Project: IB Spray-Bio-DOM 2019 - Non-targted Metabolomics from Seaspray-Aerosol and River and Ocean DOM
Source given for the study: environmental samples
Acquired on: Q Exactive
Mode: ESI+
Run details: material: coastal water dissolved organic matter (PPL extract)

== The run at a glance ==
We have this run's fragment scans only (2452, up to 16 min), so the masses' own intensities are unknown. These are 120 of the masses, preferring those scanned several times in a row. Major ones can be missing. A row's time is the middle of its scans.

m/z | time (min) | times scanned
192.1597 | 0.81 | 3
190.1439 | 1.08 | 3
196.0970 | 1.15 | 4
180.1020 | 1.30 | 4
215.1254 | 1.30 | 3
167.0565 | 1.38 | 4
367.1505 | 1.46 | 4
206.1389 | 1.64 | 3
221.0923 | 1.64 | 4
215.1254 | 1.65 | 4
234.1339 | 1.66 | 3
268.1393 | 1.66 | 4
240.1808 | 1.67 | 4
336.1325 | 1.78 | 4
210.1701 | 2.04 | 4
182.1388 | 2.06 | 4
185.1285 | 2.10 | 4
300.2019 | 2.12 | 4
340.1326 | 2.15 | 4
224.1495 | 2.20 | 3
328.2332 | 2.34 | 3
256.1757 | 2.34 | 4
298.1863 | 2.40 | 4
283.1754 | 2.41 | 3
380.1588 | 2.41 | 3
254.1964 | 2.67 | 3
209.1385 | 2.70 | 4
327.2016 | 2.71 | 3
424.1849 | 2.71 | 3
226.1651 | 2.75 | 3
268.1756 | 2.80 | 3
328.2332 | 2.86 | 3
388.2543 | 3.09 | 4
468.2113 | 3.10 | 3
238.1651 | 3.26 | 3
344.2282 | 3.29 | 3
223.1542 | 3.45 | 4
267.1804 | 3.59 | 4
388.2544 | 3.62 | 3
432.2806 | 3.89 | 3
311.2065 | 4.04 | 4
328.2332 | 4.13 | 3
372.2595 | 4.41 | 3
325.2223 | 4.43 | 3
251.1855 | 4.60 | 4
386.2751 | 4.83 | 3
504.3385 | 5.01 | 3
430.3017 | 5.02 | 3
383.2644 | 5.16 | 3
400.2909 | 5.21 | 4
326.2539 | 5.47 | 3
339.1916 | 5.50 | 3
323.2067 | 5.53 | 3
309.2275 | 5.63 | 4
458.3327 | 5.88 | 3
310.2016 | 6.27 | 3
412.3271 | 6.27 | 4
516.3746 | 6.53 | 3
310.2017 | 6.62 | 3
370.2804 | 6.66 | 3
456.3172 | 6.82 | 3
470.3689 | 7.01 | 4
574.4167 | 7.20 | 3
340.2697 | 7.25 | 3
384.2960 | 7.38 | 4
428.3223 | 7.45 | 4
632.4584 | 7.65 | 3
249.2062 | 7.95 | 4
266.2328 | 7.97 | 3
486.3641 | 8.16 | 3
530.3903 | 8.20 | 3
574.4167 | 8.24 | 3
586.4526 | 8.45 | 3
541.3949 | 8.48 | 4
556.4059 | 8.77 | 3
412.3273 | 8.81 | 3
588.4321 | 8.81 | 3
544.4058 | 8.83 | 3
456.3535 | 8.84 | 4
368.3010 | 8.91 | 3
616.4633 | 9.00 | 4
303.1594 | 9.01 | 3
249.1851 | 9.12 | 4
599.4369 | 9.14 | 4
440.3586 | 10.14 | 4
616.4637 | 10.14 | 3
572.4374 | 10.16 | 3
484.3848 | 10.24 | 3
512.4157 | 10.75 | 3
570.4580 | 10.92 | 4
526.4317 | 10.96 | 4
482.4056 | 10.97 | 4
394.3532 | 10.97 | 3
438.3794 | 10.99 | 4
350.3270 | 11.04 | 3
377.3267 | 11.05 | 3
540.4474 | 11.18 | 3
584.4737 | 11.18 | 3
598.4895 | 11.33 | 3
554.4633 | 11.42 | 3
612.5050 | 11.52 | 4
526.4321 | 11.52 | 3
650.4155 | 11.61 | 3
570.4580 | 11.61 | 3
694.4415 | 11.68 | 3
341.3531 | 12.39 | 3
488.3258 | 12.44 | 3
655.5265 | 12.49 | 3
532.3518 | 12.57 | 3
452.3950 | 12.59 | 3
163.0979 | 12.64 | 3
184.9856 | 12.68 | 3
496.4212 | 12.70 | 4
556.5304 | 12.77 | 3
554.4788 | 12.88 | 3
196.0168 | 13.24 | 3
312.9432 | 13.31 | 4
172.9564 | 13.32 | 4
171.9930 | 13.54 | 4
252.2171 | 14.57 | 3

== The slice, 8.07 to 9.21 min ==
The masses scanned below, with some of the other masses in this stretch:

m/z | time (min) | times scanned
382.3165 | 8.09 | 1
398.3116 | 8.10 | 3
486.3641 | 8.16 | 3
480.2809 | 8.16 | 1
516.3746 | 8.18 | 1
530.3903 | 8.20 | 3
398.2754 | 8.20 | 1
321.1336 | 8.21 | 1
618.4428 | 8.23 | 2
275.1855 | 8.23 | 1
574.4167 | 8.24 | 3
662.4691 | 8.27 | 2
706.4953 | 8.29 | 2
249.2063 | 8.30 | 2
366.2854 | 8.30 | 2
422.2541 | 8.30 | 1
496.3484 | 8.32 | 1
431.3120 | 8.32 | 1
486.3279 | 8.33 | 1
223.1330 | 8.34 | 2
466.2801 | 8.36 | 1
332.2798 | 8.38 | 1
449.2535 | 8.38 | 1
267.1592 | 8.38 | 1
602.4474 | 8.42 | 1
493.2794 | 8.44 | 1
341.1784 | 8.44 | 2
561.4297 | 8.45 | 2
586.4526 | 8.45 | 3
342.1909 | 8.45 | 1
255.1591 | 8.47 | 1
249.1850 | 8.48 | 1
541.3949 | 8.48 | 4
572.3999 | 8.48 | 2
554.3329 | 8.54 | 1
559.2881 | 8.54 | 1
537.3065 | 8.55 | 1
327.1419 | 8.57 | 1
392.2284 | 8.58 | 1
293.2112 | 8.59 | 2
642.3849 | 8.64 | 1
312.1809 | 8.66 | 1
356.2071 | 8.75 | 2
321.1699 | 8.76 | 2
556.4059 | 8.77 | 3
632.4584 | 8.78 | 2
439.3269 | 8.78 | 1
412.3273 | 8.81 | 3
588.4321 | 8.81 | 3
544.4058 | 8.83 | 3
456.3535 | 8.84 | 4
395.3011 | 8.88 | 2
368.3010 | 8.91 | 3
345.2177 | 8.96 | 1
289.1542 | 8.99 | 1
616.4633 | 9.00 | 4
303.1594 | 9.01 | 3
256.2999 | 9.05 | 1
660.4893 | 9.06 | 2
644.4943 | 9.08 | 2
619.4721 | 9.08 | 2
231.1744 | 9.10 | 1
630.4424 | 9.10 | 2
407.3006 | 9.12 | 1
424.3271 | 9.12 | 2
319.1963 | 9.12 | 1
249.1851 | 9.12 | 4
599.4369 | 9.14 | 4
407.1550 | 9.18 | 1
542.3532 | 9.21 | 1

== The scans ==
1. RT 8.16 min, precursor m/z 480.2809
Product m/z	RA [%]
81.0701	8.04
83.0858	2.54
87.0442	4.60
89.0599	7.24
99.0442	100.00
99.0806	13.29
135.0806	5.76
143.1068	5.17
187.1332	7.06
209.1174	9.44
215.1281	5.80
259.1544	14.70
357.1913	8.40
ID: Likely formula C22H38O10 ([M+NH4]+, ion C22H42NO10+).
Peak formulas, by exact mass: 259.1544 C13H23O5+ | 215.1281 C11H19O4+ | 209.1174 C12H17O3+ | 187.1332 C10H19O3+ | 143.1068 C8H15O2+ | 135.0806 C9H11O+ | 99.0806 C6H11O+ | 99.0442 C5H7O2+ | 89.0599 C4H9O2+ | 87.0442 C4H7O2+ | 81.0701 C6H9+

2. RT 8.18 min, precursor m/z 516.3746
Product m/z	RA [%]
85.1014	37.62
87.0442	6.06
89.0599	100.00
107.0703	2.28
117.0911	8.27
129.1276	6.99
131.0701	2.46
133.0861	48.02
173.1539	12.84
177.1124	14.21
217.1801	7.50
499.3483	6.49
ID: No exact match. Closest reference: Polidocanol, CCCCCCCCCCCCOCCOCCOCCOCCOCCOCCOCCOCCOCCO ([M+NH4]+ 600.4681), shifted by -84.0939 (-C6H12). Likely C24H50O10, observed as [M+NH4]+. Most simply C6H12 fewer (shorter chain), position undetermined. Treat the relationship as a lead only.
Peak formulas, by exact mass: 499.3483 C24H51O10+ loss of NH3 | 217.1801 C12H25O3+ | 177.1124 C8H17O4+ | 173.1539 C10H21O2+ | 131.0701 C6H11O3+ | 129.1276 C8H17O+ | 117.0911 C6H13O2+ | 107.0703 C4H11O3+ | 89.0599 C4H9O2+ | 87.0442 C4H7O2+ | 85.1014 C6H13+

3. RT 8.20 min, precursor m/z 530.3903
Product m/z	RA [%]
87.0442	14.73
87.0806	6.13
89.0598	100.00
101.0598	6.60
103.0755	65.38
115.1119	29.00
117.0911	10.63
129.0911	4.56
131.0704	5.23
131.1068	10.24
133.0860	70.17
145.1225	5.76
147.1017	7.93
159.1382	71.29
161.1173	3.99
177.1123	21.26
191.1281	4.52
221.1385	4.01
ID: Likely formula C25H52O10 ([M+NH4]+, ion C25H56NO10+). Likely class: Organooxygen compounds.
Peak formulas, by exact mass: 221.1385 C10H21O5+ | 191.1281 C9H19O4+ | 177.1123 C8H17O4+ | 159.1382 C9H19O2+ | 147.1017 C7H15O3+ | 145.1225 C8H17O2+ | 131.1068 C7H15O2+ | 131.0704 C6H11O3+ | 129.0911 C7H13O2+ | 117.0911 C6H13O2+ | 115.1119 C7H15O+ | 103.0755 C5H11O2+ | 101.0598 C5H9O2+ | 89.0598 C4H9O2+ | 87.0806 C5H11O+ | 87.0442 C4H7O2+

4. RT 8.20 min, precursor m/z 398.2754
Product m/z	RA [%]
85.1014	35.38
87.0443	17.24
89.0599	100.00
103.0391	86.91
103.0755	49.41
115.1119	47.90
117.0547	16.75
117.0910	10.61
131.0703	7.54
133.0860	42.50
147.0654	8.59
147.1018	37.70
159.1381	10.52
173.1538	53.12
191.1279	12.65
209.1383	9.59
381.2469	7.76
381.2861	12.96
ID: Likely formula C18H36O8 ([M+NH4]+, ion C18H40NO8+). Likely class: Carboxylic acids and derivatives.
Peak formulas, by exact mass: 209.1383 C9H21O5+ | 191.1279 C9H19O4+ | 173.1538 C10H21O2+ | 159.1381 C9H19O2+ | 147.1018 C7H15O3+ | 147.0654 C6H11O4+ | 131.0703 C6H11O3+ | 117.0910 C6H13O2+ | 117.0547 C5H9O3+ | 115.1119 C7H15O+ | 103.0755 C5H11O2+ | 103.0391 C4H7O3+ | 89.0599 C4H9O2+ | 87.0443 C4H7O2+ | 85.1014 C6H13+
Possible structures for C18H36O8 [M+NH4]+ (probability): CCCCCCOCCOCCOCCOCCOCCOCC(=O)O, p=37% | something else, p=63%

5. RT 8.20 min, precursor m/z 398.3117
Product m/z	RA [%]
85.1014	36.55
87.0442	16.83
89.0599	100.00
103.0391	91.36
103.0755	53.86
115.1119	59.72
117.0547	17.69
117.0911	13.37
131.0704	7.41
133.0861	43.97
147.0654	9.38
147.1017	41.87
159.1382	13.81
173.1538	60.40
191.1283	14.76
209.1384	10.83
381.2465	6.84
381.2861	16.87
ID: Likely formula C19H40O7 ([M+NH4]+, ion C19H44NO7+). Likely class: Organooxygen compounds.
Peak formulas, by exact mass: 381.2861 C19H41O7+ loss of NH3 | 209.1384 C9H21O5+ | 191.1283 C9H19O4+ | 173.1538 C10H21O2+ | 159.1382 C9H19O2+ | 147.1017 C7H15O3+ | 147.0654 C6H11O4+ | 131.0704 C6H11O3+ | 117.0911 C6H13O2+ | 117.0547 C5H9O3+ | 115.1119 C7H15O+ | 103.0755 C5H11O2+ | 103.0391 C4H7O3+ | 89.0599 C4H9O2+ | 87.0442 C4H7O2+ | 85.1014 C6H13+

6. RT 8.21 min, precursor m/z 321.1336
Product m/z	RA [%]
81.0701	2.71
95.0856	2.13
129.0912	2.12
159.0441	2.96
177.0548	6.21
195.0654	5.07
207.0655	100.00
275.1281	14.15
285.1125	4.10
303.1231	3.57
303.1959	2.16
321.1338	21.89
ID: C17H20O6, seen as [M+H]+. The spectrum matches mycophenolic acid, c1(CC=C(C)CCC(=O)O)c(O)c2c(c(C)c1OC)COC2=O (MSI level 2). Stereochemistry is not determined. (Organoheterocyclic compounds / Isocoumarans).
Peak formulas, by exact mass: 321.1338 C17H21O6+ (precursor) | 303.1231 C17H19O5+ loss of H2O | 285.1125 C17H17O4+ loss of 2 H2O | 275.1281 C16H19O4+ loss of CH2O2 | 207.0655 C11H11O4+ from *Cc1c(O)c2c(c(C)c1OC)COC2=O | 195.0654 C10H11O4+ from *c1c(O)c2c(c(C)c1OC)COC2=O | 177.0548 C10H9O3+ | 159.0441 C10H7O2+ | 81.0701 C6H9+

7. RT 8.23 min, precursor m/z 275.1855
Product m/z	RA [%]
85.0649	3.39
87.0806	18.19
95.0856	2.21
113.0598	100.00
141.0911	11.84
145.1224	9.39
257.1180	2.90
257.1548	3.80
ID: Likely formula C14H26O5 ([M+H]+, ion C14H27O5+).
Peak formulas, by exact mass: 145.1224 C8H17O2+ | 141.0911 C8H13O2+ | 113.0598 C6H9O2+ | 87.0806 C5H11O+

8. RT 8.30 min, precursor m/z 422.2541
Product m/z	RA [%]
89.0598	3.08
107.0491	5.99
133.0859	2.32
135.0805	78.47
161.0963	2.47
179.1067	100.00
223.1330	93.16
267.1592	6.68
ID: Composition C23H36NO6+; not identified further. Likely class: Benzene and substituted derivatives.
Peak formulas, by exact mass: 267.1592 C15H23O4+ | 223.1330 C13H19O3+ | 179.1067 C11H15O2+ | 135.0805 C9H11O+ | 107.0491 C7H7O+

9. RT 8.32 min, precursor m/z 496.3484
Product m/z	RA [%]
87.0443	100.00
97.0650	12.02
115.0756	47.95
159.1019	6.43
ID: Likely formula C24H46O9 ([M+NH4]+, ion C24H50NO9+).
Peak formulas, by exact mass: 159.1019 C8H15O3+ | 115.0756 C6H11O2+ | 97.0650 C6H9O+ | 87.0443 C4H7O2+

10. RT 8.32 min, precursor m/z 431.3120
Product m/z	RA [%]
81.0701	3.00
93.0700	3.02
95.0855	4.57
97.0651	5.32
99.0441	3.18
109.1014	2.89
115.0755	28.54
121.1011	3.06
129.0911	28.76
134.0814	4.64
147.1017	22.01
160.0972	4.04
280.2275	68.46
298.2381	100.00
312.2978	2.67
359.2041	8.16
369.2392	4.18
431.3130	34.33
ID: Likely formula C22H42N2O6 ([M+H]+, ion C22H43N2O6+).
Peak formulas, by exact mass: 431.3130 C22H43N2O6+ (precursor) | 369.2392 C19H33N2O5+ | 298.2381 C17H32NO3+ | 280.2275 C17H30NO2+ | 160.0972 C7H14NO3+ | 147.1017 C7H15O3+ | 134.0814 C5H12NO3+ | 129.0911 C7H13O2+ | 115.0755 C6H11O2+ | 97.0651 C6H9O+ | 95.0855 C7H11+
Possible structures for C22H42N2O6 [M+H]+ (probability): O=C(O)CCCCCCCCCCCCCC(=O)NCCN(CCO)CCC(=O)O (in silico), p=9% | CCCCCCCCCCC(CCC(=O)O)C(=O)NCCN(CCO)CCC(=O)O, p=7% | something else, p=84%

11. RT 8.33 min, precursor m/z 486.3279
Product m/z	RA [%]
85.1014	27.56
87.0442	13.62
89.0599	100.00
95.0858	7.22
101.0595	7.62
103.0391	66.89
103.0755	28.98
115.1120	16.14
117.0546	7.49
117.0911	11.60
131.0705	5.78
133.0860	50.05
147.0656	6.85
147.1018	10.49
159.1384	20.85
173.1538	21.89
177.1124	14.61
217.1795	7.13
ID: Likely formula C22H44O10 ([M+NH4]+, ion C22H48NO10+). Likely class: Carboxylic acids and derivatives.
Peak formulas, by exact mass: 217.1795 C12H25O3+ | 177.1124 C8H17O4+ | 173.1538 C10H21O2+ | 159.1384 C9H19O2+ | 147.1018 C7H15O3+ | 147.0656 C6H11O4+ | 131.0705 C6H11O3+ | 117.0911 C6H13O2+ | 117.0546 C5H9O3+ | 115.1120 C7H15O+ | 103.0755 C5H11O2+ | 103.0391 C4H7O3+ | 101.0595 C5H9O2+ | 95.0858 C7H11+ | 89.0599 C4H9O2+ | 87.0442 C4H7O2+ | 85.1014 C6H13+
Possible structures for C22H44O10 [M+NH4]+ (probability): CCCCCCOCCOCCOCCOCCOCCOCCOCCOCC(=O)O, p=45% | something else, p=55%

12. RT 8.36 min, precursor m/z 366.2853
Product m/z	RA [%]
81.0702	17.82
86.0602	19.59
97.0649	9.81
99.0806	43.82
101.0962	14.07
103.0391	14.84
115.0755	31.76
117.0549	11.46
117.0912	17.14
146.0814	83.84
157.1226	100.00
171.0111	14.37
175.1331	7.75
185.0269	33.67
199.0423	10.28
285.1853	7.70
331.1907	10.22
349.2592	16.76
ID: Composition C18H40NO6+; not identified further.
Peak formulas, by exact mass: 349.2592 C18H37O6+ loss of NH3 | 175.1331 C9H19O3+ | 157.1226 C9H17O2+ | 117.0912 C6H13O2+ | 117.0549 C5H9O3+ | 115.0755 C6H11O2+ | 103.0391 C4H7O3+ | 101.0962 C6H13O+ | 99.0806 C6H11O+ | 97.0649 C6H9O+ | 81.0702 C6H9+

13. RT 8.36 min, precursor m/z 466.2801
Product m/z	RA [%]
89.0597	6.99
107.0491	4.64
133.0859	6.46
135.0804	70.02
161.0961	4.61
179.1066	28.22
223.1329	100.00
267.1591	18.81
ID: Composition C25H40NO7+; not identified further. Likely class: Benzene and substituted derivatives.
Peak formulas, by exact mass: 267.1591 C15H23O4+ | 223.1329 C13H19O3+ | 179.1066 C11H15O2+ | 161.0961 C11H13O+ | 135.0804 C9H11O+ | 107.0491 C7H7O+

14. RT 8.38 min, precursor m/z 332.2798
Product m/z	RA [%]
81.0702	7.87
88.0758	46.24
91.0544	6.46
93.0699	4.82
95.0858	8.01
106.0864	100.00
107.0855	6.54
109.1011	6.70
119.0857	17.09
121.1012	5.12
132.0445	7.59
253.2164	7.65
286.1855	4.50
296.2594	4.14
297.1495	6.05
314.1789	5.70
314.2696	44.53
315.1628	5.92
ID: Likely formula C18H37NO4 ([M+H]+, ion C18H38NO4+). Likely class: Fatty Acyls.
Peak formulas, by exact mass: 314.2696 C18H36NO3+ loss of H2O | 296.2594 C18H34NO2+ loss of 2 H2O | 253.2164 C16H29O2+ | 121.1012 C9H13+ | 119.0857 C9H11+ | 109.1011 C8H13+ | 107.0855 C8H11+ | 106.0864 C4H12NO2+ | 95.0858 C7H11+ | 93.0699 C7H9+ | 91.0544 C7H7+ | 88.0758 C4H10NO+ | 81.0702 C6H9+
Possible structures for C18H37NO4 [M+H]+ (probability): O=C(CCCCCCCCCCCCCO)N(CCO)CCO (in silico), p=7% | CCCCCCC(O)CCCCCCC(=O)N(CCO)CCO (in silico), p=3% | something else, p=90%

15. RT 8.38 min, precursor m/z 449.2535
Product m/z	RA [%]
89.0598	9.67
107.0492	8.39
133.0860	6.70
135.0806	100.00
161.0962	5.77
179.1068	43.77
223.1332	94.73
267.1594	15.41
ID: Likely formula C25H36O7 ([M+H]+, ion C25H37O7+). Likely class: Benzene and substituted derivatives.
Peak formulas, by exact mass: 267.1594 C15H23O4+ | 223.1332 C13H19O3+ | 179.1068 C11H15O2+ | 161.0962 C11H13O+ | 135.0806 C9H11O+ | 107.0492 C7H7O+
Possible structures for C25H36O7 [M+H]+ (probability): CC(C)(c1ccc(OCCOCCO)cc1)c1ccc(OCCOCCOCCO)cc1 (in silico), p=14% | CC(C)(c1ccc(OCCOCCO)cc1)c1ccc(OCCOCCO)c(CCO)c1, p=7% | CC(C)(c1ccc(OCCO)cc1)c1ccc(OCCOCCOCCOCCO)cc1 (in silico), p=5% | something else, p=74%

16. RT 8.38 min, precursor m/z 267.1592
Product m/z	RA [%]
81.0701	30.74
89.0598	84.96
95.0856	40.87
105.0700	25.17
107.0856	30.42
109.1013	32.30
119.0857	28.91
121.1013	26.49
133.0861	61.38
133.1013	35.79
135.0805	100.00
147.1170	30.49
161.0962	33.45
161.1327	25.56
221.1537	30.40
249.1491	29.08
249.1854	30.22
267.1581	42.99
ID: Composition C15H23O4+; not identified further.
Peak formulas, by exact mass: 267.1581 C15H23O4+ (precursor) | 249.1491 C15H21O3+ loss of H2O | 221.1537 C14H21O2+ loss of CH2O2 | 161.1327 C12H17+ | 161.0962 C11H13O+ | 147.1170 C11H15+ | 135.0805 C9H11O+ | 121.1013 C9H13+ | 119.0857 C9H11+ | 109.1013 C8H13+ | 107.0856 C8H11+ | 105.0700 C8H9+ | 95.0856 C7H11+ | 81.0701 C6H9+

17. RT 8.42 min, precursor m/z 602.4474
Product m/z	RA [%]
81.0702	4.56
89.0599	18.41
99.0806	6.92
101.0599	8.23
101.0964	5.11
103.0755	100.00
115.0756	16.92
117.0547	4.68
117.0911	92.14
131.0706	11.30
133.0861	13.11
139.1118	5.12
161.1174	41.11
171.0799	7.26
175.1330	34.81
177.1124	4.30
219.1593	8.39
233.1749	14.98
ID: Likely formula C29H60O11 ([M+NH4]+, ion C29H64NO11+).
Peak formulas, by exact mass: 233.1749 C12H25O4+ | 219.1593 C11H23O4+ | 177.1124 C8H17O4+ | 175.1330 C9H19O3+ | 171.0799 C12H11O+ | 161.1174 C8H17O3+ | 139.1118 C9H15O+ | 131.0706 C6H11O3+ | 117.0911 C6H13O2+ | 117.0547 C5H9O3+ | 115.0756 C6H11O2+ | 103.0755 C5H11O2+ | 101.0964 C6H13O+ | 101.0599 C5H9O2+ | 99.0806 C6H11O+ | 89.0599 C4H9O2+ | 81.0702 C6H9+

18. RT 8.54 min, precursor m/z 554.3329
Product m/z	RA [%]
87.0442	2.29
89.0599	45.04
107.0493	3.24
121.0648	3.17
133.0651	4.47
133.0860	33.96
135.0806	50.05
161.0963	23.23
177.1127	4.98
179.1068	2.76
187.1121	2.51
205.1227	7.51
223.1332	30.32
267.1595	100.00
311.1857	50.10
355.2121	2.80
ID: Composition C29H48NO9+; not identified further. Likely class: Benzene and substituted derivatives.
Peak formulas, by exact mass: 311.1857 C17H27O5+ | 267.1595 C15H23O4+ | 223.1332 C13H19O3+ | 205.1227 C13H17O2+ | 177.1127 C8H17O4+ | 161.0963 C11H13O+ | 135.0806 C9H11O+ | 133.0651 C9H9O+ | 89.0599 C4H9O2+

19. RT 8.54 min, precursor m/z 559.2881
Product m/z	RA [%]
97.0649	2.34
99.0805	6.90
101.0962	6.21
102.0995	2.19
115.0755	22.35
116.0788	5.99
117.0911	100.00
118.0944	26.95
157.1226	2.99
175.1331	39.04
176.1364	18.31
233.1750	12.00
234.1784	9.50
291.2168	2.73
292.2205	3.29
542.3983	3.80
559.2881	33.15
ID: Likely formula C29H44O9 ([M+Na]+, ion C29H44NaO9+). Likely class: Benzene and substituted derivatives. This ion alone may not settle the call.
Peak formulas, by exact mass: 559.2881 C29H44NaO9+ (precursor) | 233.1750 C12H25O4+ | 175.1331 C9H19O3+ | 117.0911 C6H13O2+ | 115.0755 C6H11O2+ | 101.0962 C6H13O+ | 99.0805 C6H11O+

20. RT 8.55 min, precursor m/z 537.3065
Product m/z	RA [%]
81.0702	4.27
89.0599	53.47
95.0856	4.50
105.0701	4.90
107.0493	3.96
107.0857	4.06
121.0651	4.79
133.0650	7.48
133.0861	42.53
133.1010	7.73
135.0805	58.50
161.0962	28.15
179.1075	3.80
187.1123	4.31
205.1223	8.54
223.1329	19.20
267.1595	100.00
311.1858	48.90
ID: Comes out with scan 19, and the two masses fit one molecule, C29H44O9, as [M+Na]+ there and [M+H]+ here. So this ion is probably C29H45O9+.
Peak formulas, by exact mass: 311.1858 C17H27O5+ | 267.1595 C15H23O4+ | 223.1329 C13H19O3+ | 205.1223 C13H17O2+ | 187.1123 C13H15O+ | 161.0962 C11H13O+ | 135.0805 C9H11O+ | 133.0650 C9H9O+ | 121.0651 C8H9O+ | 107.0857 C8H11+ | 105.0701 C8H9+ | 95.0856 C7H11+ | 89.0599 C4H9O2+ | 81.0702 C6H9+
Possible structures for C29H44O9 [M+H]+ (probability): CC(C)(c1ccc(OCCOCCOCCO)cc1)c1ccc(OCCOCCOCCOCCO)cc1 (in silico), p=19% | CC(C)(c1ccc(OCCOCCOCCO)cc1)c1ccc(OCCOCCOCCO)c(CCO)c1, p=7% | something else, p=74%

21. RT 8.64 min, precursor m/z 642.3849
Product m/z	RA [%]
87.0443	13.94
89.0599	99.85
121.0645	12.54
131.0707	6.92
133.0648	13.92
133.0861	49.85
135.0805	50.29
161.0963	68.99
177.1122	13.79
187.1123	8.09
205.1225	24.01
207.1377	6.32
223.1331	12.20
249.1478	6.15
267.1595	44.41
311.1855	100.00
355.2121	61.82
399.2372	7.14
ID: Likely formula C33H52O11 ([M+NH4]+, ion C33H56NO11+).
Peak formulas, by exact mass: 399.2372 C21H35O7+ | 355.2121 C19H31O6+ | 311.1855 C17H27O5+ | 267.1595 C15H23O4+ | 249.1478 C15H21O3+ | 223.1331 C13H19O3+ | 207.1377 C13H19O2+ | 205.1225 C13H17O2+ | 187.1123 C13H15O+ | 177.1122 C8H17O4+ | 161.0963 C11H13O+ | 135.0805 C9H11O+ | 133.0648 C9H9O+ | 131.0707 C6H11O3+ | 121.0645 C8H9O+ | 89.0599 C4H9O2+ | 87.0443 C4H7O2+
Possible structures for C33H52O11 [M+NH4]+ (probability): CC(C)(c1ccc(OCCOCCOCCOCCO)cc1)c1ccc(OCCOCCOCCOCCOCCO)cc1 (in silico), p=19% | something else, p=81%

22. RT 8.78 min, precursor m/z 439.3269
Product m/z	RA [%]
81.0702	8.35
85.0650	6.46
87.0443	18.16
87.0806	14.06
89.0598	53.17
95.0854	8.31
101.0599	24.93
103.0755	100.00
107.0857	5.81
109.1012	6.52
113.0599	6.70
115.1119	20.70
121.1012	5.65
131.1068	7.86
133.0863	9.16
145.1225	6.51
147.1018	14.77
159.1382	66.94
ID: Likely formula C22H46O8 ([M+H]+, ion C22H47O8+). Likely class: Organooxygen compounds.
Peak formulas, by exact mass: 159.1382 C9H19O2+ | 147.1018 C7H15O3+ | 145.1225 C8H17O2+ | 131.1068 C7H15O2+ | 121.1012 C9H13+ | 115.1119 C7H15O+ | 113.0599 C6H9O2+ | 109.1012 C8H13+ | 107.0857 C8H11+ | 103.0755 C5H11O2+ | 101.0599 C5H9O2+ | 95.0854 C7H11+ | 89.0598 C4H9O2+ | 87.0806 C5H11O+ | 87.0443 C4H7O2+ | 85.0650 C5H9O+ | 81.0702 C6H9+
Possible structures for C22H46O8 [M+H]+ (probability): CCCCOCCOCCOCCOCCOCCOCCOCCOCCCC, p=10% | something else, p=90%

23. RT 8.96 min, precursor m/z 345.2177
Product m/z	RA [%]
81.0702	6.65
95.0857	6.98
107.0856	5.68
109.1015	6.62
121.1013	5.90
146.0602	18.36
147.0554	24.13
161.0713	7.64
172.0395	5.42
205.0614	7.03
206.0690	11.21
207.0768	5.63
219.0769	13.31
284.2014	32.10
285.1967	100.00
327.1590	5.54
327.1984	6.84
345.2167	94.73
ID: Likely formula C20H28N2O3 ([M+H]+, ion C20H29N2O3+).
Peak formulas, by exact mass: 345.2167 C20H29N2O3+ (precursor) | 285.1967 C18H25N2O+ loss of C2H4O2 | 284.2014 C19H26NO+ loss of CH3NO2 | 219.0769 C11H11N2O3+ | 207.0768 C10H11N2O3+ | 206.0690 C10H10N2O3+• | 205.0614 C10H9N2O3+ | 172.0395 C10H6NO2+ | 161.0713 C9H9N2O+ | 147.0554 C8H7N2O+ | 146.0602 C9H8NO+ | 121.1013 C9H13+ | 109.1015 C8H13+ | 107.0856 C8H11+ | 95.0857 C7H11+ | 81.0702 C6H9+

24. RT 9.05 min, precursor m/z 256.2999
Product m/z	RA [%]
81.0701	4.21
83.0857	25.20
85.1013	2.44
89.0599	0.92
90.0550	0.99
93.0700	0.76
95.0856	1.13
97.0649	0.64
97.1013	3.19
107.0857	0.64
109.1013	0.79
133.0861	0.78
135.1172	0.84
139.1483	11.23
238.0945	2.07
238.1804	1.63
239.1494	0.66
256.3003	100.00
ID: Tentative composition C17H38N+. Likely class: Organonitrogen compounds.
Peak formulas, by exact mass: 256.3003 C17H38N+ (precursor) | 139.1483 C10H19+ | 97.1013 C7H13+ | 85.1013 C6H13+ | 83.0857 C6H11+

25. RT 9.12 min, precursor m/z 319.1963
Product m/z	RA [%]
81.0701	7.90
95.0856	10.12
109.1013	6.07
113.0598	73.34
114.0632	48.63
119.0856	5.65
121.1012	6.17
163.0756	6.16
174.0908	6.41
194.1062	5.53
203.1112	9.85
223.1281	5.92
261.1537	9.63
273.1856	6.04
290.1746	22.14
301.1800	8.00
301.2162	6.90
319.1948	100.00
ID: Low-mass fragments fit 119.0856 C9H11+, 113.0598 C6H9O2+, 109.1013 C8H13+, 95.0856 C7H11+, 81.0701 C6H9+. No confident formula. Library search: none.

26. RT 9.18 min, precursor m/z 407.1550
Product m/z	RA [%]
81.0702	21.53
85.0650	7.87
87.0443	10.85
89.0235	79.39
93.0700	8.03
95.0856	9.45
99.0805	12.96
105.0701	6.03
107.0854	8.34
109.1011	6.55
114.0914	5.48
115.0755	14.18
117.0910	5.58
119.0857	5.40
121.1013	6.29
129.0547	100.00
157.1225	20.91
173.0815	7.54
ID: Tentative composition C17H27O11+.
Peak formulas, by exact mass: 173.0815 C8H13O4+ | 157.1225 C9H17O2+ | 129.0547 C6H9O3+ | 121.1013 C9H13+ | 119.0857 C9H11+ | 117.0910 C6H13O2+ | 115.0755 C6H11O2+ | 109.1011 C8H13+ | 107.0854 C8H11+ | 105.0701 C8H9+ | 99.0805 C6H11O+ | 95.0856 C7H11+ | 93.0700 C7H9+ | 89.0235 C3H5O3+ | 87.0443 C4H7O2+ | 85.0650 C5H9O+ | 81.0702 C6H9+
Possible structures for C17H26O11 [M+H]+ (probability): C=CCOC(=O)OCCOCCOC(=O)OCCOCCOC(=O)OCC=C (in silico), p=12% | something else, p=88%

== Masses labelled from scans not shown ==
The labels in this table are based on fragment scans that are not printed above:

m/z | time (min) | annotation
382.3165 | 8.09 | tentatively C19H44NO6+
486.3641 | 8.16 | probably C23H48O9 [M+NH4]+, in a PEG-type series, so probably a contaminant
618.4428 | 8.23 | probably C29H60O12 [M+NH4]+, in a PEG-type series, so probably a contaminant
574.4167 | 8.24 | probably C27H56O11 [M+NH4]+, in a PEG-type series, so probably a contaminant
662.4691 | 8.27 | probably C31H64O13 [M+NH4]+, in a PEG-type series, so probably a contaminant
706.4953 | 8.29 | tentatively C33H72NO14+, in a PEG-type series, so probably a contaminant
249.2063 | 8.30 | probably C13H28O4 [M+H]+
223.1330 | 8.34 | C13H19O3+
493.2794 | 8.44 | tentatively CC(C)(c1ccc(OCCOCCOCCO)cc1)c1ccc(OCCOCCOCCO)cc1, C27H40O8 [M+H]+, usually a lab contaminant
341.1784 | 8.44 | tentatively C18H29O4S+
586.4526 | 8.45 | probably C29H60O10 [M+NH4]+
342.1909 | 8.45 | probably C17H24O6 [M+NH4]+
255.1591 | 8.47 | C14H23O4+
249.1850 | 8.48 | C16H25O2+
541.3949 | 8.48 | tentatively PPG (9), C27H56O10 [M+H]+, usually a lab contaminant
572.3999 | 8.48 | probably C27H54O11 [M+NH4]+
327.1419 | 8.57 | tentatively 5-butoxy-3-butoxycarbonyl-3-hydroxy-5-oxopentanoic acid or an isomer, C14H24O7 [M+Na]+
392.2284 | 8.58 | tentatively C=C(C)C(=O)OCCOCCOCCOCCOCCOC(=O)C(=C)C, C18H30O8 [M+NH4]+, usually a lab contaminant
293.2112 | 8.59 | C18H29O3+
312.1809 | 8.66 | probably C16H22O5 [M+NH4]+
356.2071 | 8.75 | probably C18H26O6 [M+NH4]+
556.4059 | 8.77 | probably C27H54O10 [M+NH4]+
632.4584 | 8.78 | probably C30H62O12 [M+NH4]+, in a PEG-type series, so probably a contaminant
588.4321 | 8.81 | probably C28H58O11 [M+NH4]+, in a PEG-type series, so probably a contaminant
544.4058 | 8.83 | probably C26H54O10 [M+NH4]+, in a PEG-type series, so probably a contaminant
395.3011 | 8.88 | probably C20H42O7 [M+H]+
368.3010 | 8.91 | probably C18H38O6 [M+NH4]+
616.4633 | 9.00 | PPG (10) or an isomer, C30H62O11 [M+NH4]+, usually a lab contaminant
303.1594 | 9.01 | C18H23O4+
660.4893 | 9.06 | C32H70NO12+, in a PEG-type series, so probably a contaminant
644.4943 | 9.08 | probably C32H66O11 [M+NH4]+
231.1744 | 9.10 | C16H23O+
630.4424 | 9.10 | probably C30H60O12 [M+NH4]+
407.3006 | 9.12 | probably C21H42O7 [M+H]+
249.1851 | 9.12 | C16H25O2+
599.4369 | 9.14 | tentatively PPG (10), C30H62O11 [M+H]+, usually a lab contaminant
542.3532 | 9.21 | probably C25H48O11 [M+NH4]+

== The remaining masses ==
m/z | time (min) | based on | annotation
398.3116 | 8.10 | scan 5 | probably C19H40O7 [M+NH4]+
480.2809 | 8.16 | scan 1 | probably C22H38O10 [M+NH4]+
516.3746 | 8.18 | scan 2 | probably C24H50O10 [M+NH4]+, in a PEG-type series, so probably a contaminant
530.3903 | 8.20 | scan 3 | probably C25H52O10 [M+NH4]+, in a PEG-type series, so probably a contaminant
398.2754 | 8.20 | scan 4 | probably C18H36O8 [M+NH4]+
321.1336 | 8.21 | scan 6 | putatively mycophenolic acid, C17H20O6 [M+H]+
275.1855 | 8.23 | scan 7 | probably C14H26O5 [M+H]+
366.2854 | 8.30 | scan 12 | C18H40NO6+
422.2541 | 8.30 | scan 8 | C23H36NO6+, in a PEG-type series, so probably a contaminant
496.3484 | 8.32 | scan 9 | probably C24H46O9 [M+NH4]+
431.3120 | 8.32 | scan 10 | probably C22H42N2O6 [M+H]+
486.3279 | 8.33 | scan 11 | probably C22H44O10 [M+NH4]+
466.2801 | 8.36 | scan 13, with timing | probably [M+NH4]+ of the molecule that gives 449.2535 (C25H36O7)
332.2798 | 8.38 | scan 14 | probably C18H37NO4 [M+H]+
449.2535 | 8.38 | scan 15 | probably C25H36O7 [M+H]+
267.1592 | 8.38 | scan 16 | C15H23O4+
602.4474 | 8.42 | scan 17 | probably C29H60O11 [M+NH4]+
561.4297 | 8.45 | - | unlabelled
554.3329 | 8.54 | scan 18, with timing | probably [M+NH4]+ of the molecule that gives 537.3065 (C29H44O9)
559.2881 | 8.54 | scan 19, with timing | probably [M+Na]+ of the molecule that gives 537.3065 (C29H44O9)
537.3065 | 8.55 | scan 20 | probably C29H44O9 [M+H]+
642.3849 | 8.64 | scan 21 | probably C33H52O11 [M+NH4]+, in a PEG-type series, so probably a contaminant
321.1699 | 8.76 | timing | probably [M+H-H2O]+ of the molecule that gives 356.2071 (C18H26O6)
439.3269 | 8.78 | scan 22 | probably C22H46O8 [M+H]+
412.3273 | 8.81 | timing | probably [M+NH4]+ of the molecule that gives 395.3011 (C20H42O7)
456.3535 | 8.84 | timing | probably [M+NH4]+ of the molecule that gives 439.3269 (C22H46O8)
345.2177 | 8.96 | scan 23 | probably C20H28N2O3 [M+H]+
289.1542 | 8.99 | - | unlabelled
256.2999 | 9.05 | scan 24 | tentatively C17H38N+
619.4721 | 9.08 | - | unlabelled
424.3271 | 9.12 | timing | probably [M+NH4]+ of the molecule that gives 407.3006 (C21H42O7)
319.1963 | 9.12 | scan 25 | unlabelled
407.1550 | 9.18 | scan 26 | tentatively C17H27O11+

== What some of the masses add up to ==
- At 8.38 min, 2 masses probably come from one molecule, C25H36O7: 449.2535 [M+H]+ and 466.2801 [M+NH4]+.
- At 8.55 min, 3 masses probably come from one molecule, C29H44O9: 537.3065 [M+H]+, 559.2881 [M+Na]+ and 554.3329 [M+NH4]+.
- At 8.75 min, 2 masses probably come from one molecule, C18H26O6: 356.2071 [M+NH4]+ and 321.1699 [M+H-H2O]+.
- At 8.78 min, 2 masses probably come from one molecule, C22H46O8: 439.3269 [M+H]+ and 456.3535 [M+NH4]+.
- At 8.88 min, 2 masses probably come from one molecule, C20H42O7: 395.3011 [M+H]+ and 412.3273 [M+NH4]+.
- At 9.12 min, 2 masses probably come from one molecule, C21H42O7: 407.3006 [M+H]+ and 424.3271 [M+NH4]+.